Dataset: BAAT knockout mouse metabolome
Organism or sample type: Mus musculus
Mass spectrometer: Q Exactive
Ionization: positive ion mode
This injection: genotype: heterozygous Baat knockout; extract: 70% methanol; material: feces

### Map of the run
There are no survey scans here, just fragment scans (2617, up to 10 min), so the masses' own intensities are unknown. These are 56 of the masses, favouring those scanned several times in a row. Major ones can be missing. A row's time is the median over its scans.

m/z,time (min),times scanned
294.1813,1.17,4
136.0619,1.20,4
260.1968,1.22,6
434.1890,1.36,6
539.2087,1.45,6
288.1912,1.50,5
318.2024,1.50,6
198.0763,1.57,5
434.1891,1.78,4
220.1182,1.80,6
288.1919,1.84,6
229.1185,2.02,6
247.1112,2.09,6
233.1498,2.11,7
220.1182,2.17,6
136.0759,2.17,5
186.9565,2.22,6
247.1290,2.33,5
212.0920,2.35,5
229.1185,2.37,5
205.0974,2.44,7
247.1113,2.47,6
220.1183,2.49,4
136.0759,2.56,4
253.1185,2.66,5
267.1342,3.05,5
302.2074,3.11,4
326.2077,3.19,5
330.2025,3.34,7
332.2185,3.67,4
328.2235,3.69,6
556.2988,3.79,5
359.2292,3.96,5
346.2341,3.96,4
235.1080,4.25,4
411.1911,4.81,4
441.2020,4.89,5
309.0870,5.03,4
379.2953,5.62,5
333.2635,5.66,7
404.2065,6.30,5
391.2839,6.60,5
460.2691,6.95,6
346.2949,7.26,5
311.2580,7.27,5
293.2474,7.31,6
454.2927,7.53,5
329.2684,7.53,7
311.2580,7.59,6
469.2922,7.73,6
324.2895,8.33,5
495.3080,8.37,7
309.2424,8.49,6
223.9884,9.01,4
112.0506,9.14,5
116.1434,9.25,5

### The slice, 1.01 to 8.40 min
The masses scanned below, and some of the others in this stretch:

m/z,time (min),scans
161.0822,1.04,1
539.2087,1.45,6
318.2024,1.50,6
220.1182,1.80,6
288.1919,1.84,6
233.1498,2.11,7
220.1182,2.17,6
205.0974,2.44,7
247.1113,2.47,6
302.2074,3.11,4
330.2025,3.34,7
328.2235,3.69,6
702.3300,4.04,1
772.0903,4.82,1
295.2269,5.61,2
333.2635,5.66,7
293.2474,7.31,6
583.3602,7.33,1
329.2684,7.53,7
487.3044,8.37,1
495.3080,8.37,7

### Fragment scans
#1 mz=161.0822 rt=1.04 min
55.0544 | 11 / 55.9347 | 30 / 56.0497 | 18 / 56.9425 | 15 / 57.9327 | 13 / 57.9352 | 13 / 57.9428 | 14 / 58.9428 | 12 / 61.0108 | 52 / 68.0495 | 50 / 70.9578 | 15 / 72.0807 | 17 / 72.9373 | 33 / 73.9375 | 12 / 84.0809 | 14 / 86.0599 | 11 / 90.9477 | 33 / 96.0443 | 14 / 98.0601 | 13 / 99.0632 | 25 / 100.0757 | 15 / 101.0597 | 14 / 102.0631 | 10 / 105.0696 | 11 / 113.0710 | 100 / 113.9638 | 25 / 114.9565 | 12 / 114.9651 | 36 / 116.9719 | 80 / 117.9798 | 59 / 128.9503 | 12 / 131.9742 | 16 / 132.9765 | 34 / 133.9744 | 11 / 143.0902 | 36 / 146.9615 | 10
Tentative composition C8H9N4+. Some main peaks are unassigned, so the spectrum may be mixed.

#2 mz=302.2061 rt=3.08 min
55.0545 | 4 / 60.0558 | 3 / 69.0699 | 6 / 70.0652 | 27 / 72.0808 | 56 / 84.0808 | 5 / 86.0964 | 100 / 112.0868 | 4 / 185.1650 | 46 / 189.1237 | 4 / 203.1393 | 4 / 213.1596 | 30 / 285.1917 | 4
Tentatively Ile-Val-Ala, CCC(C)C(N)C(=O)NC(C(=O)NC(C)C(=O)O)C(C)C or a related isomer (C14H27N3O4, [M+H]+). Class: Polypeptides.
Fragment ions: 69.0699: C5H9+; 70.0652: C4H8N+; 72.0808: C4H10N+; 84.0808: C5H10N+; 86.0964: C5H12N+; 185.1650: C10H21N2O+; 189.1237: C8H17N2O3+; 203.1393: C9H19N2O3+; 213.1596: C11H21N2O2+
Possible structures for C14H27N3O4 [M+H]+ (probability): Ile-Val-Ala, CCC(C)C(N)C(=O)NC(C(=O)NC(C)C(=O)O)C(C)C (0.24); Val-Ile-Ala, CCC(C)C(NC(=O)C(N)C(C)C)C(=O)NC(C)C(=O)O (0.04); Leu-Val-Ala, CC(C)CC(N)C(=O)NC(C(=O)NC(C)C(=O)O)C(C)C (0.03); other (0.69)

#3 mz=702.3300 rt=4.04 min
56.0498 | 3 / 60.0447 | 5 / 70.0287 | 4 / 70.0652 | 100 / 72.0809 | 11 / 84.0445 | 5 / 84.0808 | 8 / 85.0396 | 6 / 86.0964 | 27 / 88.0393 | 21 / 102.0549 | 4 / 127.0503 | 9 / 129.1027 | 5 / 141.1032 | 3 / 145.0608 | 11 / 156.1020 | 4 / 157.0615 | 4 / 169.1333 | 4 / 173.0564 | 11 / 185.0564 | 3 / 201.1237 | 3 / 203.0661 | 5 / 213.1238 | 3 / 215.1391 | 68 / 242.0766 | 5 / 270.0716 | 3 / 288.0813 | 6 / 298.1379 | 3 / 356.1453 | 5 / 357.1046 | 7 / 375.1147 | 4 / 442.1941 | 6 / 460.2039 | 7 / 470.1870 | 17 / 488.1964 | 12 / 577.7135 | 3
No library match. No formula scored well. Fragments with one fitting formula: 145.0608 C5H9N2O3+, 127.0503 C5H7N2O2+, 88.0393 C3H6NO2+, 86.0964 C5H12N+, 85.0396 C3H5N2O+, 84.0808 C5H10N+, 72.0809 C4H10N+, 70.0652 C4H8N+. Possible markers: 86.0964 (leucine or isoleucine immonium), 70.0652 (proline immonium).

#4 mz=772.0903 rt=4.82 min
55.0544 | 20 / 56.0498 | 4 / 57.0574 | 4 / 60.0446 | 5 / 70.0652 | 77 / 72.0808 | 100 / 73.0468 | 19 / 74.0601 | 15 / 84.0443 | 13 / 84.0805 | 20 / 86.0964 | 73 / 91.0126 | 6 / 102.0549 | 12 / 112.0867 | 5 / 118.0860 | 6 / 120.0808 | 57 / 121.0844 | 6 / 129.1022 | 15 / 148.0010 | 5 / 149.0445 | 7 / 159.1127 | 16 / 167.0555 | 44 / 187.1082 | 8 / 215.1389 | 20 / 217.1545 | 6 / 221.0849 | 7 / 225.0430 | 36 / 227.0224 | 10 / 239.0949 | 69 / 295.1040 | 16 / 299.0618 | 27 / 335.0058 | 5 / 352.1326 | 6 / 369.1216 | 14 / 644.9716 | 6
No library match. No formula scored well. Fragments with one fitting formula: 159.1127 C7H15N2O2+, 149.0445 C5H9O5+, 129.1022 C6H13N2O+, 120.0808 C8H10N+, 118.0860 C5H12NO2+, 112.0867 C5H10N3+, 102.0549 C4H8NO2+, 86.0964 C5H12N+, 84.0805 C5H10N+, 84.0443 C4H6NO+, 74.0601 C3H8NO+, 72.0808 C4H10N+, 70.0652 C4H8N+, 55.0544 C4H7+. Possible markers: 120.0808 (phenylalanine immonium), 86.0964 (leucine or isoleucine immonium), 84.0805 (lysine or pipecolate immonium).

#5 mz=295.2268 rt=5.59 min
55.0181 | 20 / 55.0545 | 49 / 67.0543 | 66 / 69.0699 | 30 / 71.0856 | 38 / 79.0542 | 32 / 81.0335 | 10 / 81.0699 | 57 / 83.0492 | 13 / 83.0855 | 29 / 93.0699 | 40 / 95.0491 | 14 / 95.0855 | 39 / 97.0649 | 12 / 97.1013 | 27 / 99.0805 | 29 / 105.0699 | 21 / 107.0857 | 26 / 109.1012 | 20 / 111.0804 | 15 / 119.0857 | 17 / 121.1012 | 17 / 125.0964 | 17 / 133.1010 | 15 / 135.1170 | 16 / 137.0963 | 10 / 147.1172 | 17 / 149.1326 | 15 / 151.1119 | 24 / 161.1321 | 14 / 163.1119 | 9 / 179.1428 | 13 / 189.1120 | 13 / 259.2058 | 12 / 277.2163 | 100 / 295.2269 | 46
Tentatively the lipid FA 18:3;O (C18H30O3, [M+H]+).
Fragment ions: 55.0181: C3H3O+; 55.0545: C4H7+; 67.0543: C5H7+; 69.0699: C5H9+; 71.0856: C5H11+; 79.0542: C6H7+; 81.0335: C5H5O+; 81.0699: C6H9+; 83.0492: C5H7O+; 83.0855: C6H11+; 93.0699: C7H9+; 95.0491: C6H7O+; 95.0855: C7H11+; 97.0649: C6H9O+; 97.1013: C7H13+; 99.0805: C6H11O+; 105.0699: C8H9+; 107.0857: C8H11+; 109.1012: C8H13+; 111.0804: C7H11O+; 119.0857: C9H11+; 121.1012: C9H13+; 125.0964: C8H13O+; 133.1010: C10H13+; 135.1170: C10H15+; 137.0963: C9H13O+; 147.1172: C11H15+; 149.1326: C11H17+; 151.1119: C10H15O+; 161.1321: C12H17+; 163.1119: C11H15O+; 179.1428: C12H19O+; 259.2058: C18H27O+; 277.2163: C18H29O2+; 295.2269: C18H31O3+ precursor

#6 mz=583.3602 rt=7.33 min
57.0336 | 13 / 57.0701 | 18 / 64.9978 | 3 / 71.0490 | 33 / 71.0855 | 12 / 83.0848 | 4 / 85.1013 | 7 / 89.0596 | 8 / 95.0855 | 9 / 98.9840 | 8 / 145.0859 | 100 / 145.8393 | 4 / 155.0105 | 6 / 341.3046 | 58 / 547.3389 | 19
Tentative composition C28H56O10P+.
Fragment ions: 57.0336: C3H5O+; 57.0701: C4H9+; 71.0490: C4H7O+; 71.0855: C5H11+; 85.1013: C6H13+; 89.0596: C4H9O2+; 95.0855: C7H11+; 98.9840: H4O4P+; 145.0859: C7H13O3+; 155.0105: C3H8O5P+; 341.3046: C21H41O3+; 547.3389: C28H52O8P+

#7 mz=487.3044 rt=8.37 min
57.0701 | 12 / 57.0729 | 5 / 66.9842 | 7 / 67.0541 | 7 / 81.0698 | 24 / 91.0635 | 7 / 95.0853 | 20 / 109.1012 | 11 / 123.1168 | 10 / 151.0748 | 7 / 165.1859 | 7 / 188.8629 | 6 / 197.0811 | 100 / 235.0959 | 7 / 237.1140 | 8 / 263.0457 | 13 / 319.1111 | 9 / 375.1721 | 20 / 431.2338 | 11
Composition C29H43O6+; not identified further. This scan alone may not settle the call.
Fragment ions: 57.0701: C4H9+; 67.0541: C5H7+; 81.0698: C6H9+; 95.0853: C7H11+; 109.1012: C8H13+; 123.1168: C9H15+; 151.0748: C9H11O2+; 197.0811: C10H13O4+; 235.0959: C13H15O4+

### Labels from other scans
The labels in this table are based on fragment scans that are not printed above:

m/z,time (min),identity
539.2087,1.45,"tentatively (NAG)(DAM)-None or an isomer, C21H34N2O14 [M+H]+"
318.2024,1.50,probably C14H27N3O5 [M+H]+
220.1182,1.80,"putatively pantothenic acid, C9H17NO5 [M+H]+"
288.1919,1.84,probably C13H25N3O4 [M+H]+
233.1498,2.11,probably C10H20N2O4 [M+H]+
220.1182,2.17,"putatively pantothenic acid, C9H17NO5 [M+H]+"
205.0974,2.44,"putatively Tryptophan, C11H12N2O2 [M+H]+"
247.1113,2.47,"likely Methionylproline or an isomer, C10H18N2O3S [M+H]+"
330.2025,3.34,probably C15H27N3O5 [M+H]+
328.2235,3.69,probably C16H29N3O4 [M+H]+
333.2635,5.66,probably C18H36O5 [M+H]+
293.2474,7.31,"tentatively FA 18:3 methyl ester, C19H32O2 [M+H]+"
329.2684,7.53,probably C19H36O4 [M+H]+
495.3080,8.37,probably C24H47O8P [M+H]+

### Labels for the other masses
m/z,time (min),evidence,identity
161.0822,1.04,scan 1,tentatively C8H9N4+ (the spectrum may be mixed)
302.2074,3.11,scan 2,"tentatively Ile-Val-Ala or an isomer, C14H27N3O4 [M+H]+"
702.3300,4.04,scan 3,not assigned
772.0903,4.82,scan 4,not assigned
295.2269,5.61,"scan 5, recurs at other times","tentatively FA 18:3;O, C18H30O3 [M+H]+ (perhaps background, or a peak's tail)"
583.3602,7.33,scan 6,tentatively C28H56O10P+
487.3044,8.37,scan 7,probably C29H43O6+